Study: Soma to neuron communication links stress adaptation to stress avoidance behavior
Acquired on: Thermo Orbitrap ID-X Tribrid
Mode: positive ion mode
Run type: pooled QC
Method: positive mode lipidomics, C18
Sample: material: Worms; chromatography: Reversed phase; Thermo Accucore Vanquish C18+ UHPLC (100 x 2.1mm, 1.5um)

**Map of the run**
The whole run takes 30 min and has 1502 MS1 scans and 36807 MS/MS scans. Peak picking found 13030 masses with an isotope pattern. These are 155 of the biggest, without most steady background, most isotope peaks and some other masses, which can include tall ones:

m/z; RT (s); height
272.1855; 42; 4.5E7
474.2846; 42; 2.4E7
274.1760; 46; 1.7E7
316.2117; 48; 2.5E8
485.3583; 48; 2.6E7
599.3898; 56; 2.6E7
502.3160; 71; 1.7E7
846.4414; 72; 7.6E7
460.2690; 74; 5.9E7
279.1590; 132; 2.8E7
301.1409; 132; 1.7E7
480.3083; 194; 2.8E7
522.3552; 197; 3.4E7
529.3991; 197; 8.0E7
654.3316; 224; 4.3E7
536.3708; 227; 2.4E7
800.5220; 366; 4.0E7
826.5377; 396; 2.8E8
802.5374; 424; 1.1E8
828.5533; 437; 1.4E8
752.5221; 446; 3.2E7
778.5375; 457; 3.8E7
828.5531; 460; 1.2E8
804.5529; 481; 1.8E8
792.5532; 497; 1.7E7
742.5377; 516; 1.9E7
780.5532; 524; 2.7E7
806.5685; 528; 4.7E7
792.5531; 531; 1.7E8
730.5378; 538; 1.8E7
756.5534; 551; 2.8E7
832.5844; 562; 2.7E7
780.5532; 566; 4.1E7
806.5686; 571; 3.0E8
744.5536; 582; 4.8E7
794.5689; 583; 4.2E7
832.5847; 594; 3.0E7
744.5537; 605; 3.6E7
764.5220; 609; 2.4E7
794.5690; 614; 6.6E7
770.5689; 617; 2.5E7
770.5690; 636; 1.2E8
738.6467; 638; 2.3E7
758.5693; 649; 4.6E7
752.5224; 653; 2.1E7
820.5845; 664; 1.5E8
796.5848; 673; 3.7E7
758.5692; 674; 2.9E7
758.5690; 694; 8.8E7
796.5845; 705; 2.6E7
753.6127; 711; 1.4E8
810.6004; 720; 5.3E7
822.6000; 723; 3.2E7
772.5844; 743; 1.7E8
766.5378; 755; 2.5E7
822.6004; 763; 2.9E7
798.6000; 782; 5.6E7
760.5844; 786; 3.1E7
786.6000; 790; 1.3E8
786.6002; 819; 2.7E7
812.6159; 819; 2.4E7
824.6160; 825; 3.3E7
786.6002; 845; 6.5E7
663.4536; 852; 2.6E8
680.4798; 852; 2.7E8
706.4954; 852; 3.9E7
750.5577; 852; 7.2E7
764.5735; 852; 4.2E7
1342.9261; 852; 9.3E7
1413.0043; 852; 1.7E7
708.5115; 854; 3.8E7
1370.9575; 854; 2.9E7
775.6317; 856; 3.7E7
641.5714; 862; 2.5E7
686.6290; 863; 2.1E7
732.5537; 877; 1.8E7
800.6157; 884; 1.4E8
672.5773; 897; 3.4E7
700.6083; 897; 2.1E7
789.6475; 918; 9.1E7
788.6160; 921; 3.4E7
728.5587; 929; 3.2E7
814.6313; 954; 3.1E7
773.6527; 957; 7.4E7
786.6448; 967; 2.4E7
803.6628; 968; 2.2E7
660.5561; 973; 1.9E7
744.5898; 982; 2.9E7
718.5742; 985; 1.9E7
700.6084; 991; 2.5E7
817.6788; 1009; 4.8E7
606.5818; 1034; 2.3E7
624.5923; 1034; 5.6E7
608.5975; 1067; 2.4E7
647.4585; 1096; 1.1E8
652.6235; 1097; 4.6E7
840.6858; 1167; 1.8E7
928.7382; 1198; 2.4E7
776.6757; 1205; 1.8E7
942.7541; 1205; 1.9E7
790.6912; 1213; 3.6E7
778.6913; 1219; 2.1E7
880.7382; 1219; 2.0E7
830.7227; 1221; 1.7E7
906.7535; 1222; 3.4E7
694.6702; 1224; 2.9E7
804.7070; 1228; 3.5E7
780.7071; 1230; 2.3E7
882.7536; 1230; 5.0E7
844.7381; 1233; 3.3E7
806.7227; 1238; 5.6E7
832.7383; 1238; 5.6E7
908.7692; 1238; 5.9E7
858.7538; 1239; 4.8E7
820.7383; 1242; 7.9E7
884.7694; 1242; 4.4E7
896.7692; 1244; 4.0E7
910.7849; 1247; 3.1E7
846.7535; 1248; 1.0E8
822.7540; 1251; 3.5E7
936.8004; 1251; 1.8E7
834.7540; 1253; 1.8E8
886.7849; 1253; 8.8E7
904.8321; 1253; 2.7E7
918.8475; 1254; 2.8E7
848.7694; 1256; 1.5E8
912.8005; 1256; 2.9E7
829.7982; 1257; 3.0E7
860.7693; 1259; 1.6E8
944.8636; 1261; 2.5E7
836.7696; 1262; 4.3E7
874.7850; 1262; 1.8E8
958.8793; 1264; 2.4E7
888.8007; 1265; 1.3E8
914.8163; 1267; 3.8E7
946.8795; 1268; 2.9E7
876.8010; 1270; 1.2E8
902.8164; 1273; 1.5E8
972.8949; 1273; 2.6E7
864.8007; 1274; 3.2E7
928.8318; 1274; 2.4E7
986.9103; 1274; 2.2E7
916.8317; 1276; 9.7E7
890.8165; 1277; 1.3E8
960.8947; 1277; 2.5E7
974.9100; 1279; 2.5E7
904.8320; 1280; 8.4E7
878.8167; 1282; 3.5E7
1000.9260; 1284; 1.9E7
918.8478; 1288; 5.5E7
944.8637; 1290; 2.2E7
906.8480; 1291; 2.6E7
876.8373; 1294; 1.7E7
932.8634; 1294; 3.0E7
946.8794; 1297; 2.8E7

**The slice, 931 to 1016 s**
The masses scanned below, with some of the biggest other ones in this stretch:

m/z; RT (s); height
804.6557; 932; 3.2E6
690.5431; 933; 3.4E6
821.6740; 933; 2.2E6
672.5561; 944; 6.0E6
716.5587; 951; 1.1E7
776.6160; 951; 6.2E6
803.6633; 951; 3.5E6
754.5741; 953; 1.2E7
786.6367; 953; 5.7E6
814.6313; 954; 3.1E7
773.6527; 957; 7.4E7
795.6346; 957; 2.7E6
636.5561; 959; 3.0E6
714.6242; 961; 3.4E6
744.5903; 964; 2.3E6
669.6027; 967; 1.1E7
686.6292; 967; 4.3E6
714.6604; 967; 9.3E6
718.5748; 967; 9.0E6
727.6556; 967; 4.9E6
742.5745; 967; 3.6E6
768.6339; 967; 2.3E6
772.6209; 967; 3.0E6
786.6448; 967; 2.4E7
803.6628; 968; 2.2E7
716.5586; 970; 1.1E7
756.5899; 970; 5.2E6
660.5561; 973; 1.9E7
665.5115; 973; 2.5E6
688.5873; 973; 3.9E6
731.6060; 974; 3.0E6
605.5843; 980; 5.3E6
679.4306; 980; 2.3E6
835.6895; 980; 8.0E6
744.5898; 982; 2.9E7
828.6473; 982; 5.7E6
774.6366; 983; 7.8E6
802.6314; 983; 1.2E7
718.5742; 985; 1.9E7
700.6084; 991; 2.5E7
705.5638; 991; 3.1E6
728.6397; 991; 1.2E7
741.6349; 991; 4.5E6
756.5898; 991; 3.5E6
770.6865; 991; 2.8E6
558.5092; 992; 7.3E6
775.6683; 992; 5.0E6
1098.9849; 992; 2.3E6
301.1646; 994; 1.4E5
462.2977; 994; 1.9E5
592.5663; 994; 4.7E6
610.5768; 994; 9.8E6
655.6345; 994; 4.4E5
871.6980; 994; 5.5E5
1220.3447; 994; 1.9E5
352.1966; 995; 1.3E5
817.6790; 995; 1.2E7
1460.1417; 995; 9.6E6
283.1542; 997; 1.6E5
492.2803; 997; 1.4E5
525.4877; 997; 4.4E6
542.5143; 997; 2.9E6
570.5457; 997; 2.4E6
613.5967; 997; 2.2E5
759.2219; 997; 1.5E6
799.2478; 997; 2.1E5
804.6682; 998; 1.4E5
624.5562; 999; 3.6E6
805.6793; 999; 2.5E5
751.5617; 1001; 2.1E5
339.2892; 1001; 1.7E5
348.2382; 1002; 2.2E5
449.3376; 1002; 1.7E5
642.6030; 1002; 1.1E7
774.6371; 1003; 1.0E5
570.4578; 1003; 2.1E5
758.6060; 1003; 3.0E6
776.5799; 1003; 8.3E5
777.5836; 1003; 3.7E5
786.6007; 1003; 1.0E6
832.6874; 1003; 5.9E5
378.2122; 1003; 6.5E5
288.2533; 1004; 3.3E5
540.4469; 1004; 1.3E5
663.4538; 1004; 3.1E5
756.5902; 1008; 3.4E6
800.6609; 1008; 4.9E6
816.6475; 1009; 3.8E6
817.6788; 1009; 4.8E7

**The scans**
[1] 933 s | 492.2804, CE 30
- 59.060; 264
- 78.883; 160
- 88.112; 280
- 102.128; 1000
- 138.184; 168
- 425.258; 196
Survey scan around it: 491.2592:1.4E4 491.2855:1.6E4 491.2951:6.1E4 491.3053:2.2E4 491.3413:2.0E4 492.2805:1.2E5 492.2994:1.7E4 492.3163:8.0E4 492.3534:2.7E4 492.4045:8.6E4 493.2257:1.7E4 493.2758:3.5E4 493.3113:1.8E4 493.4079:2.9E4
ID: Low-mass fragments fit 102.128 C6H16N+, 88.112 C5H14N+, 59.060 C2H7N2+. The spectrum may be mixed.

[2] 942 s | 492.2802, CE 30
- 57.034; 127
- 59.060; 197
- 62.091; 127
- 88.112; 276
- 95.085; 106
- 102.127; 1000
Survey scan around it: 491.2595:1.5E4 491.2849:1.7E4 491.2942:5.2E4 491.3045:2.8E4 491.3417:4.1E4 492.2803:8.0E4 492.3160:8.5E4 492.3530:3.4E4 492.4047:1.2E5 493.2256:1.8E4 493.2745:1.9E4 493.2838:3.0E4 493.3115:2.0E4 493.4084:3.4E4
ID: Low-mass fragments fit 102.127 C6H16N+, 95.085 C7H11+, 88.112 C5H14N+, 59.060 C2H7N2+. The spectrum may be mixed.

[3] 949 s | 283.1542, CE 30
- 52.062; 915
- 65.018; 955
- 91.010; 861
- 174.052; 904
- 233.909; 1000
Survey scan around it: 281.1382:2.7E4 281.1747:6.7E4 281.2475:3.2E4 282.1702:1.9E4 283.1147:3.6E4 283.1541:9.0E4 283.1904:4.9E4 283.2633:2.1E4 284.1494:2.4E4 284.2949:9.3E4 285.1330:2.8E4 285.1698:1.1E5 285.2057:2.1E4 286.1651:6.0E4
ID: Best ion formula, uncertain: C15H23O5+. This scan alone may not settle the call. Some main peaks are unassigned, so the spectrum may be mixed. The spectrum may be mixed.

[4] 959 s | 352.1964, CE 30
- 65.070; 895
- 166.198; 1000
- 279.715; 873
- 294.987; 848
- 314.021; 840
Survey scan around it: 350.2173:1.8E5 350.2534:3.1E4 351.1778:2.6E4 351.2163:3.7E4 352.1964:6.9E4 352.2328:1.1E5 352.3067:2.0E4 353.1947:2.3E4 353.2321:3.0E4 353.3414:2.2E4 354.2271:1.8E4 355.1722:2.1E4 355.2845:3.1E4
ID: Best ion formula, uncertain: C15H30NO8+. Another ion of the same compound would help confirm this. Some main peaks are unassigned, so the spectrum may be mixed. The spectrum may be mixed.

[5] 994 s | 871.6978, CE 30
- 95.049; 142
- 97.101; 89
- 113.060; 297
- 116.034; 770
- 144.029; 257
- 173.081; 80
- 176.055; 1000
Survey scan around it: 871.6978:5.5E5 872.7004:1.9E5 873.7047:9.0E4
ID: Low-mass fragments fit 173.081 C9H9N4+, 116.034 C4H6NO3+, 113.060 C6H9O2+, 97.101 C7H13+, 95.049 C6H7O+.

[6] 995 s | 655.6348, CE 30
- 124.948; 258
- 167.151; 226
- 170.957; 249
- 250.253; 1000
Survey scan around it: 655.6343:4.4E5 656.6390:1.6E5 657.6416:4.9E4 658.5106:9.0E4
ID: Best ion formula, uncertain: C40H83N2O4+.
Fragment ions: m/z 250.253 C17H32N+

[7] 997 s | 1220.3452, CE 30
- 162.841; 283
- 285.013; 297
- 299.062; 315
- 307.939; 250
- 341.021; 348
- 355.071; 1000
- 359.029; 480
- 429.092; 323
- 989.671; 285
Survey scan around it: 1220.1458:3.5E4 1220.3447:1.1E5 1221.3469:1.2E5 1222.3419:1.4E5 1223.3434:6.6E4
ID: Reads as siloxane background ion.

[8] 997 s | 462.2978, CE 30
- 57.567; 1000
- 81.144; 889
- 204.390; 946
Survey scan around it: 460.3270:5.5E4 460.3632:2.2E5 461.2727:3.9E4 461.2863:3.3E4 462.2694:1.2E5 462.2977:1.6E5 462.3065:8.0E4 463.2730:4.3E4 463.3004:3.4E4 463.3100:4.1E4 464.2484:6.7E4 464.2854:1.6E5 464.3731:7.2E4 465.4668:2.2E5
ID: Best ion formula, uncertain: C23H45NO6P+. Another ion of the same compound would help confirm this. Some main peaks are unassigned, so the spectrum may be mixed. The spectrum may be mixed.

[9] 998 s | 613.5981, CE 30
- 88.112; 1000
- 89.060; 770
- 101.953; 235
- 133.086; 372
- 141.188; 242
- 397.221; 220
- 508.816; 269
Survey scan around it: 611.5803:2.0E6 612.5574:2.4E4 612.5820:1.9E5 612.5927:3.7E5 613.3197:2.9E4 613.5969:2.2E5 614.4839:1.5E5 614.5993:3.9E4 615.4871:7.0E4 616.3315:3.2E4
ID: Low-mass fragments fit 133.086 C6H13O3+, 89.060 C4H9O2+, 88.112 C5H14N+. Often a marker: 133.086 (polyethylene glycol unit), 89.060 (polyethylene glycol unit); isomers are possible.

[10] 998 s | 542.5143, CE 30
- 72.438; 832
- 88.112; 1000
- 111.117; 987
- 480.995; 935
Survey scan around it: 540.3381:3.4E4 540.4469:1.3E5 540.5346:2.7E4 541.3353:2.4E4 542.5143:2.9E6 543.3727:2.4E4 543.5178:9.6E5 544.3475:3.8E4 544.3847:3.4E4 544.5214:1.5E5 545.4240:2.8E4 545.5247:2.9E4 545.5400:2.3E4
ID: Best ion formula, uncertain: C33H68NO4+.
Fragment ions: m/z 88.112 C5H14N+ | m/z 111.117 C8H15+

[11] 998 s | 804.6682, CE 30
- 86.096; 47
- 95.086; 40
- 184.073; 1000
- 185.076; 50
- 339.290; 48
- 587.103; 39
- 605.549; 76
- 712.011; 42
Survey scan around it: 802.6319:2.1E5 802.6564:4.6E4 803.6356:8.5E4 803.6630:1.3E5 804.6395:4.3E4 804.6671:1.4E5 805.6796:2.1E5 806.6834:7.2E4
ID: Best ion formula, uncertain: C45H92N2O7P+. What was isolated is the M+1 isotope of that ion.

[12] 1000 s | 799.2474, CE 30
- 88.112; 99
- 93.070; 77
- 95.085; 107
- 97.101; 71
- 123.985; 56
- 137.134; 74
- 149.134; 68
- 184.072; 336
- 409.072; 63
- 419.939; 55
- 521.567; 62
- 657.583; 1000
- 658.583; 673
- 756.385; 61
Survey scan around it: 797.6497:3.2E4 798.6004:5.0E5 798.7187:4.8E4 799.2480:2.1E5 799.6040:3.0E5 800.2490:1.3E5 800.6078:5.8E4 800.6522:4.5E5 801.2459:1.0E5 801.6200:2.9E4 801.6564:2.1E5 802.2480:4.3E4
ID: Low-mass fragments fit 97.101 C7H13+, 95.085 C7H11+, 93.070 C7H9+, 88.112 C5H14N+. The spectrum may be mixed.

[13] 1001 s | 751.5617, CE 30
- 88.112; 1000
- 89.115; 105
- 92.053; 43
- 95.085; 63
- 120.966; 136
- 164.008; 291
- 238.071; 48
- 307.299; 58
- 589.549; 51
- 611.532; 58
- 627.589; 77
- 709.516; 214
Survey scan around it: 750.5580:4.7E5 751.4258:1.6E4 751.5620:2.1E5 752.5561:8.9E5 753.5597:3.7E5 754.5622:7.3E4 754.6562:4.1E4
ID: Low-mass fragments fit 95.085 C7H11+, 88.112 C5H14N+.

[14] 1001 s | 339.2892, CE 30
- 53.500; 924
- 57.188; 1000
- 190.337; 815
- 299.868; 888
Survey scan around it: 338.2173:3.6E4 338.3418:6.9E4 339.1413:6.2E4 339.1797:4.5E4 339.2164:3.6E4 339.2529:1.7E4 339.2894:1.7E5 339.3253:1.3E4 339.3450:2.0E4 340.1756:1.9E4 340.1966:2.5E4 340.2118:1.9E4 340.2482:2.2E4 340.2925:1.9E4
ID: Composition C21H39O3+; not identified further. This scan alone may not settle the call. Some main peaks are unassigned, so the spectrum may be mixed. The spectrum may be mixed.

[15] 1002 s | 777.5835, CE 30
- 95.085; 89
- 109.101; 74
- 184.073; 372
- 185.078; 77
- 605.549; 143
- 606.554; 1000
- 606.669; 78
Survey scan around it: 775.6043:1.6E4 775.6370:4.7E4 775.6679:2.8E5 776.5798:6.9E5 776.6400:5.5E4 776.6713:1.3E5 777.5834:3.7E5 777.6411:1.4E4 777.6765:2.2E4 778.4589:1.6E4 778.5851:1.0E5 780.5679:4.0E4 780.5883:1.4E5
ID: Composition C42H83NO9P+; not identified further. What was isolated is the M+1 isotope of that ion.

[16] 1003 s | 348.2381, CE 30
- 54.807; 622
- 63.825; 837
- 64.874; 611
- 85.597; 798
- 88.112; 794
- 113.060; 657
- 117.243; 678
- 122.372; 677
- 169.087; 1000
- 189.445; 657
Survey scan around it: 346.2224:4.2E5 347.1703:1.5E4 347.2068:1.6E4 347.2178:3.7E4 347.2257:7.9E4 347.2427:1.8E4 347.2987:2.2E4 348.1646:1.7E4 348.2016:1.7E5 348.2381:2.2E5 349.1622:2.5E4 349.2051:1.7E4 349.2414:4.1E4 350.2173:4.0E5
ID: Best ion formula, uncertain: C17H34NO6+. Another ion of the same compound would help confirm this. Some main peaks are unassigned, so the spectrum may be mixed.

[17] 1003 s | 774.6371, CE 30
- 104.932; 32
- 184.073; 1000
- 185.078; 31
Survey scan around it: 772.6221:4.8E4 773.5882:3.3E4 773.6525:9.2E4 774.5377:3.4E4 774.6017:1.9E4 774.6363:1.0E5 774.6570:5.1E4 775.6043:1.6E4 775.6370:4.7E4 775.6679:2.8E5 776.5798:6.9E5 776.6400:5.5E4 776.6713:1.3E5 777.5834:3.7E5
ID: Likely formula C44H88NO7P ([M+H]+, ion C44H89NO7P+).
Fragment ions: m/z 184.073 C5H15NO4P+

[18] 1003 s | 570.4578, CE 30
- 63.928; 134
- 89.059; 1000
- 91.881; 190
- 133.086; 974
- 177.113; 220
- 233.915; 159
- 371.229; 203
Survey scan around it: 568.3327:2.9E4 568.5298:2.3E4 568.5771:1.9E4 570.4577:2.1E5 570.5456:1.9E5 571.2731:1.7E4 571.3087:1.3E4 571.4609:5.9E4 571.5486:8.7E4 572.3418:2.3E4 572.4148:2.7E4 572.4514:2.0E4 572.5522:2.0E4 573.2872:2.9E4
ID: Likely formula C29H60O9 ([M+NH4]+, ion C29H64NO9+).
Fragment ions: m/z 89.059 C4H9O2+ | m/z 133.086 C6H13O3+ | m/z 177.113 C8H17O4+
Candidates for C29H60O9 [M+NH4]+, with the chance of each: CCCCCCCCCCCC(C)OCCOCCOCCOCCOCCOCCOCCOCCO (0.26) | CCCCCCCCCCCCCOCCOCCOCCOCCOCCOCCOCCOCCO (0.14) | CCCCCCCCCCC(CC)OCCOCCOCCOCCOCCOCCOCCOCCO (in silico) (0.04) | CCCCCCC(CCCCCC)OCCOCCOCCOCCOCCOCCOCCOCCO (in silico) (0.03) | none of these (0.53)

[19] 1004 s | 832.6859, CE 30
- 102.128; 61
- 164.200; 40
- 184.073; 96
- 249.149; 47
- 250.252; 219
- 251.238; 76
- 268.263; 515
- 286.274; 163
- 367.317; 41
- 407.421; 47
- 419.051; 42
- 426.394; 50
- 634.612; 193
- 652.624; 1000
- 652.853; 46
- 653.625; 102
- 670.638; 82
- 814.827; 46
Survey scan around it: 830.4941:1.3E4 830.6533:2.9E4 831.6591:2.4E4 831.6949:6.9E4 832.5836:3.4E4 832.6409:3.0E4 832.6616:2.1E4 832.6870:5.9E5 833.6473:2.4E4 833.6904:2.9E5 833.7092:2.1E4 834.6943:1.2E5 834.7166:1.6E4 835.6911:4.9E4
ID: Likely formula C47H93NO10 ([M+H]+, ion C47H94NO10+).
Fragment ions: m/z 102.128 C6H16N+ | m/z 249.149 C15H21O3+ | m/z 250.252 C17H32N+ | m/z 268.263 C17H34NO+ | m/z 286.274 C17H36NO2+ | m/z 426.394 C26H52NO3+ | m/z 634.612 C41H80NO3+ loss of C6H14O7 | m/z 652.624 C41H82NO4+ loss of C6H12O6

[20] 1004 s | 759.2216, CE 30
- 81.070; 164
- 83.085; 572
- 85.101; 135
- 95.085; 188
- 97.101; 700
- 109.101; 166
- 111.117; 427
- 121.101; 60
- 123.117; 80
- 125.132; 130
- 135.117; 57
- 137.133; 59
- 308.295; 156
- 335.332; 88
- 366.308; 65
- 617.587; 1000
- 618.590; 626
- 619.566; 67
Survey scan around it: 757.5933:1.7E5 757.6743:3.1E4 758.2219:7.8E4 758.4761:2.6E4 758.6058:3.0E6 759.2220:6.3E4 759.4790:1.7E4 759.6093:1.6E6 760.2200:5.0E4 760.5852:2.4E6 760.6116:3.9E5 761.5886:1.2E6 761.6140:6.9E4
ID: Reads as siloxane background ion. This scan alone may not settle the call. The spectrum may be mixed.

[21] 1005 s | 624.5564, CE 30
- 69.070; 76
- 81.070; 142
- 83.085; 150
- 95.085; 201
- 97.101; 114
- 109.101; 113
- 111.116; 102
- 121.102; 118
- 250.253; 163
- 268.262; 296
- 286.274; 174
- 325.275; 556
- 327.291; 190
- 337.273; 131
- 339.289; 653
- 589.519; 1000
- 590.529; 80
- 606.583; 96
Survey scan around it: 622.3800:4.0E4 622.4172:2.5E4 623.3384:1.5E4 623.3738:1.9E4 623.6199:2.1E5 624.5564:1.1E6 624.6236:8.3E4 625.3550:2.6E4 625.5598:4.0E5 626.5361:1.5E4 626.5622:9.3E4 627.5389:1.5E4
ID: Composition C38H74NO5+; not identified further. Class: Glycerolipids.
Fragment ions: m/z 69.070 C5H9+ | m/z 81.070 C6H9+ | m/z 83.085 C6H11+ | m/z 95.085 C7H11+ | m/z 97.101 C7H13+ | m/z 109.101 C8H13+ | m/z 111.116 C8H15+ | m/z 121.102 C9H13+ | m/z 250.253 C17H32N+ | m/z 268.262 C17H34NO+ | m/z 286.274 C17H36NO2+ | m/z 325.275 C23H35N+• | m/z 327.291 C23H37N+• | m/z 337.273 C21H37O3+ | m/z 339.289 C21H39O3+ | m/z 589.519 C38H69O4+ loss of H2O + NH3

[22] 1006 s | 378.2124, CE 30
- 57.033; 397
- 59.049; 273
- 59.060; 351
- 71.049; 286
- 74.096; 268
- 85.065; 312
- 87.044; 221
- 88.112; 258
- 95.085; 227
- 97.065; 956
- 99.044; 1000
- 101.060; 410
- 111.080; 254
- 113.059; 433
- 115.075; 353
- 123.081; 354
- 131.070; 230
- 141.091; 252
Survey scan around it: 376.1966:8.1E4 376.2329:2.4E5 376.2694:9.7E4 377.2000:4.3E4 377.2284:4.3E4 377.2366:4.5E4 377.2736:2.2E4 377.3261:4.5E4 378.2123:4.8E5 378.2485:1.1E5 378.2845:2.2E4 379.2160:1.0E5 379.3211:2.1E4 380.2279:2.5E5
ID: Composition C17H32NO8+; not identified further.
Fragment ions: m/z 57.033 C3H5O+ | m/z 59.049 C3H7O+ | m/z 71.049 C4H7O+ | m/z 85.065 C5H9O+ | m/z 87.044 C4H7O2+ | m/z 95.085 C7H11+ | m/z 97.065 C6H9O+ | m/z 99.044 C5H7O2+ | m/z 101.060 C5H9O2+ | m/z 111.080 C7H11O+ | m/z 113.059 C6H9O2+ | m/z 115.075 C6H11O2+ | m/z 123.081 C8H11O+ | m/z 131.070 C6H11O3+ | m/z 141.091 C8H13O2+

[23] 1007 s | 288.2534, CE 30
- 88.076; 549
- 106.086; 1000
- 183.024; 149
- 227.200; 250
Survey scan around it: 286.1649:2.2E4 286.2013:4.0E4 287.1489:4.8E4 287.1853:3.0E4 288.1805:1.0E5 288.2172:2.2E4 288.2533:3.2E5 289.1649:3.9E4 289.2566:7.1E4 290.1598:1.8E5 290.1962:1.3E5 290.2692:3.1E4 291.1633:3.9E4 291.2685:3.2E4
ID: Lauryl diethanolamide, CCCCCCCCCCCC(=O)N(CCO)CCO or a close isomer (C16H33NO3, [M+H]+).
Fragment ions: m/z 88.076 C4H10NO+ | m/z 106.086 C4H12NO2+ loss of C12H22O | m/z 227.200 C14H27O2+ loss of C2H7NO
Candidates for C16H33NO3 [M+H]+, with the chance of each: Lauryl diethanolamide, CCCCCCCCCCCC(=O)N(CCO)CCO (0.16) | none of these (0.84)

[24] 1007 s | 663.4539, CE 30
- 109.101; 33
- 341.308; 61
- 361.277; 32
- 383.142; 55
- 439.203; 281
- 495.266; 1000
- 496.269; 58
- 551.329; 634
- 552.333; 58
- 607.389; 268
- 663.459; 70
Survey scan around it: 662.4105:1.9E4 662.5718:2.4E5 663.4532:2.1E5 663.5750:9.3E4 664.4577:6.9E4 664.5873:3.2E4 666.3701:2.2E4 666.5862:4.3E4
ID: C42H63O4P, seen as [M+H]+. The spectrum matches Tris(2,4-di-tert-butylphenyl)phosphate, CC(C)(C)c1ccc(OP(=O)(Oc2ccc(C(C)(C)C)cc2C(C)(C)C)Oc2ccc(C(C)(C)C)cc2C(C)(C)C)c(C(C)(C)C)c1 (MSI level 2).
Fragment ions: m/z 439.203 C26H32O4P+ | m/z 495.266 C30H40O4P+ loss of C12H24 | m/z 551.329 C34H48O4P+ loss of C8H16 | m/z 607.389 C38H56O4P+ loss of C4H8 | m/z 663.459 C42H64O4P+ (precursor)

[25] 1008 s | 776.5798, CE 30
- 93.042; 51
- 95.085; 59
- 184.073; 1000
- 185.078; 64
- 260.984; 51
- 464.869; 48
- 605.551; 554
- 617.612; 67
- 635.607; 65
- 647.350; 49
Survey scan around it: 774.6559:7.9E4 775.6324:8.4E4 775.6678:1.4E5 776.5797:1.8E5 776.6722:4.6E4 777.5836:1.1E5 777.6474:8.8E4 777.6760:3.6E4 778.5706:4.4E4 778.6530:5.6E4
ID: Lipid PS O-36:1 (C42H82NO9P, [M+H]+); chains and positions are not fixed.
Fragment ions: m/z 95.085 C7H11+ | m/z 184.073 C5H15NO4P+

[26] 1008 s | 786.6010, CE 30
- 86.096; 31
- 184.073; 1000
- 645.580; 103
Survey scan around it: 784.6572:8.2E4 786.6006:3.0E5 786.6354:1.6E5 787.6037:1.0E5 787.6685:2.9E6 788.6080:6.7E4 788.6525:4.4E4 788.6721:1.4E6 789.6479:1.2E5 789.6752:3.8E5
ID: Composition C44H85NO8P+; not identified further.
Fragment ions: m/z 184.073 C5H15NO4P+ | m/z 645.580 C42H77O4+ loss of C2H8NO4P

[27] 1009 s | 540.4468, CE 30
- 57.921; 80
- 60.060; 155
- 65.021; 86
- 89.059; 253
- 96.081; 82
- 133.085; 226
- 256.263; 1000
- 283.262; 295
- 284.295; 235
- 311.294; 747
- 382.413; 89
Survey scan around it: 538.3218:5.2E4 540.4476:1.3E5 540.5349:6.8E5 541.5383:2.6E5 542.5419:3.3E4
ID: Composition C28H62NO8+; not identified further. This scan alone may not settle the call. The spectrum may be mixed.
Fragment ions: m/z 256.263 C16H34NO+ | m/z 283.262 C18H35O2+ | m/z 284.295 C18H38NO+

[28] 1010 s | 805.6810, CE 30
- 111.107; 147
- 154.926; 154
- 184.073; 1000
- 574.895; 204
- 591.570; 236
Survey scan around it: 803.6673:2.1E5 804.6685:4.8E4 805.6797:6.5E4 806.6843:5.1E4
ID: Likely formula C45H93N2O7P ([M+H]+, ion C45H94N2O7P+). This scan alone may not settle the call.
Fragment ions: m/z 184.073 C5H15NO4P+ | m/z 591.570 C39H75O3+

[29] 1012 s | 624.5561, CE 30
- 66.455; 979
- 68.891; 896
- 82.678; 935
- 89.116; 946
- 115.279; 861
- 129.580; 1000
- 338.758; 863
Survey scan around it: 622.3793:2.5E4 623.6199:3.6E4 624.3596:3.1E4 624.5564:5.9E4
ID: Best ion formula, uncertain: C38H74NO5+. This scan alone may not settle the call. Some main peaks are unassigned, so the spectrum may be mixed.

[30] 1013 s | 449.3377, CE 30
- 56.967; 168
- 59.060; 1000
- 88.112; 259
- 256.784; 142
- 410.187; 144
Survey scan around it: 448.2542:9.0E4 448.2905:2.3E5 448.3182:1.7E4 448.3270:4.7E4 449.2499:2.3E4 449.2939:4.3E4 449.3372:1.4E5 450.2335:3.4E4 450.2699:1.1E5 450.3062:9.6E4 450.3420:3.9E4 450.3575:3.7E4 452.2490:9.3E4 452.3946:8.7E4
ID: Best ion formula, uncertain: C26H45N2O4+. This scan alone may not settle the call.
Fragment ions: m/z 59.060 C2H7N2+ | m/z 88.112 C5H14N+

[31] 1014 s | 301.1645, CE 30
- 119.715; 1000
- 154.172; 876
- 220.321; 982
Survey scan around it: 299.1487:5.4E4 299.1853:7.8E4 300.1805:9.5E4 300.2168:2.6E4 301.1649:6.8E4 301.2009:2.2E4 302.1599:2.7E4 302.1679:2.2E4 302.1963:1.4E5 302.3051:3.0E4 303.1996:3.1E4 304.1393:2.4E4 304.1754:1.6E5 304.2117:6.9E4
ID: Best ion formula, uncertain: C15H25O6+. Another ion of the same compound would help confirm this. Some main peaks are unassigned, so the spectrum may be mixed.

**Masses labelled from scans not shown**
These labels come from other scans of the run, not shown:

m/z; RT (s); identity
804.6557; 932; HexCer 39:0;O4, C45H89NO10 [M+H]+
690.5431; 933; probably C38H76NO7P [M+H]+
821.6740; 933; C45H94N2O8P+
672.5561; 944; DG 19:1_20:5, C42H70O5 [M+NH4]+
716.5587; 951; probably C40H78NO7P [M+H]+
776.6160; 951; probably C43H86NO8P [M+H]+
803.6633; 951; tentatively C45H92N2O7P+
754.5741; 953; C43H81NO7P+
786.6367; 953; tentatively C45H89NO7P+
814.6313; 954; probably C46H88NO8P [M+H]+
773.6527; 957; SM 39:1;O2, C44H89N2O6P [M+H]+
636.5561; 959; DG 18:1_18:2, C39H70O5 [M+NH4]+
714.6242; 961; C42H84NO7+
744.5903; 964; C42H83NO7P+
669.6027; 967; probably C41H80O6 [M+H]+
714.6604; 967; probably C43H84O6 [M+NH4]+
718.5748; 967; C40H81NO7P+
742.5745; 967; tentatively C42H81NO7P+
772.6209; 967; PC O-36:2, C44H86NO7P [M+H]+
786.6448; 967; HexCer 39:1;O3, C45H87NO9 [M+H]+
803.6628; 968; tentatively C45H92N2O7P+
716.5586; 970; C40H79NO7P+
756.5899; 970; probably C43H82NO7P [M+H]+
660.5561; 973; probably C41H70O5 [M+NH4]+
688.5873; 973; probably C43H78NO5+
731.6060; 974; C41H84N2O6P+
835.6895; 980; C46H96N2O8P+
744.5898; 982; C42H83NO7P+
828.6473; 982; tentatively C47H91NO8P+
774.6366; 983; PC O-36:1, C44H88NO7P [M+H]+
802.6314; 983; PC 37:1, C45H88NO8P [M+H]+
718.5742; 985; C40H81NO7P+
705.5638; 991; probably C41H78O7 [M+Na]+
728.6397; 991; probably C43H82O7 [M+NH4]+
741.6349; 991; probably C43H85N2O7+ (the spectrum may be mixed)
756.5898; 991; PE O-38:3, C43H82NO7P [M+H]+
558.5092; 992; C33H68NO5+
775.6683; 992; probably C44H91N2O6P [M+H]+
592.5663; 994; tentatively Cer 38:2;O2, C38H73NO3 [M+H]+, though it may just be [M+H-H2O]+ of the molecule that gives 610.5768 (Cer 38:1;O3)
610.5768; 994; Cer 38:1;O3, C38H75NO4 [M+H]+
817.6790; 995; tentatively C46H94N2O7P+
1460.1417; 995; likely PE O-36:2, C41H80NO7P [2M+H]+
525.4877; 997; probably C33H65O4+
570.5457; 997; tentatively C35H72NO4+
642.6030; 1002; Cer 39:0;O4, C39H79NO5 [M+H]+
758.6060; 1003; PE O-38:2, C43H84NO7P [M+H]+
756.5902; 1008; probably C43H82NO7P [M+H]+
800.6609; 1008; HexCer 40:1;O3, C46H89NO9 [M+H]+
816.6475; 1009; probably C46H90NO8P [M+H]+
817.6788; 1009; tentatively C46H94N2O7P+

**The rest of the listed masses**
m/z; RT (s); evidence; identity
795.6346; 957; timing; probably [M+Na]+ of the molecule that gives 773.6527 (SM 39:1;O2)
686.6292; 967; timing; probably [M+NH4]+ of the molecule that gives 669.6027 (C41H80O6)
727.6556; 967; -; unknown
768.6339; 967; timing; probably [M+H-H2O]+ of the molecule that gives 786.6448 (HexCer 39:1;O3)
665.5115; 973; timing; probably [M+Na]+ of the molecule that gives 660.5561 (C41H70O5)
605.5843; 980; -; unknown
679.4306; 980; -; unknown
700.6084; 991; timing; probably [M+NH4]+ of the molecule that gives 705.5638 (C41H78O7)
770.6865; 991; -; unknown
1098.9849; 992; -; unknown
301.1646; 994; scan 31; tentatively C15H25O6+ (the spectrum may be mixed)
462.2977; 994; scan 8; tentatively C23H45NO6P+ (the spectrum may be mixed)
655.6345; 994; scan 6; tentatively C40H83N2O4+
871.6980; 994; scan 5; unknown
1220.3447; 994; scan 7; probably a siloxane background ion
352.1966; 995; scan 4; tentatively C15H30NO8+ (the spectrum may be mixed)
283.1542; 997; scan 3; tentatively C15H23O5+ (the spectrum may be mixed)
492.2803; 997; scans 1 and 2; unknown
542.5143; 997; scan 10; tentatively C33H68NO4+
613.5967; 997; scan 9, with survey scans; probably an isotope peak of 610.5768
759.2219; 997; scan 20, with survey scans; probably an isotope peak of 758.2214
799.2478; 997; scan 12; unknown
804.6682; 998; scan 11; perhaps an isotope peak of C45H92N2O7P+
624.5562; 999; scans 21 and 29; C38H74NO5+
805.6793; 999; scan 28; probably C45H93N2O7P [M+H]+
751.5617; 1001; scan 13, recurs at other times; unknown (perhaps background, or a peak's tail)
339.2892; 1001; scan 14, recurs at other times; probably C21H39O3+ (the spectrum may be mixed) (perhaps background, or a peak's tail)
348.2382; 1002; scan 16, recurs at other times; tentatively C17H34NO6+ (the spectrum may be mixed) (perhaps background, or a peak's tail)
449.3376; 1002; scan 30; tentatively C26H45N2O4+
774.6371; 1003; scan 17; probably C44H88NO7P [M+H]+
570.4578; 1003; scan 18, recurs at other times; probably C29H60O9 [M+NH4]+ (perhaps background, or a peak's tail)
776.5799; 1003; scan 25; PS O-36:1, C42H82NO9P [M+H]+
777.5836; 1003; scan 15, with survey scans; probably an isotope peak of 776.5799
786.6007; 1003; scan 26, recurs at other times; C44H85NO8P+ (perhaps background, or a peak's tail)
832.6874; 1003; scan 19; probably C47H93NO10 [M+H]+
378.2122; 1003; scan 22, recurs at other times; C17H32NO8+ (perhaps background, or a peak's tail)
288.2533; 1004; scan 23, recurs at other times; Lauryl diethanolamide or an isomer, C16H33NO3 [M+H]+, usually a lab contaminant (perhaps background, or a peak's tail)
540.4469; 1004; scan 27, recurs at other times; probably C28H62NO8+ (the spectrum may be mixed) (perhaps background, or a peak's tail)
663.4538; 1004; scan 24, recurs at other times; putatively Tris(2,4-di-tert-butylphenyl)phosphate, C42H63O4P [M+H]+, usually a lab contaminant (perhaps background, or a peak's tail)

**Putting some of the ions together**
- At 957 s, 2 masses probably come from one molecule, SM 39:1;O2 (C44H89N2O6P): 773.6527 [M+H]+ and 795.6346 [M+Na]+.
- At 967 s, 2 masses probably come from one molecule, HexCer 39:1;O3 (C45H87NO9): 786.6448 [M+H]+ and 768.6339 [M+H-H2O]+.
- At 967 s, 2 masses probably come from one molecule, C41H80O6: 669.6027 [M+H]+ and 686.6292 [M+NH4]+.
- At 973 s, 2 masses probably come from one molecule, C41H70O5: 660.5561 [M+NH4]+ and 665.5115 [M+Na]+.
- At 991 s, 2 masses probably come from one molecule, C41H78O7: 705.5638 [M+Na]+ and 700.6084 [M+NH4]+.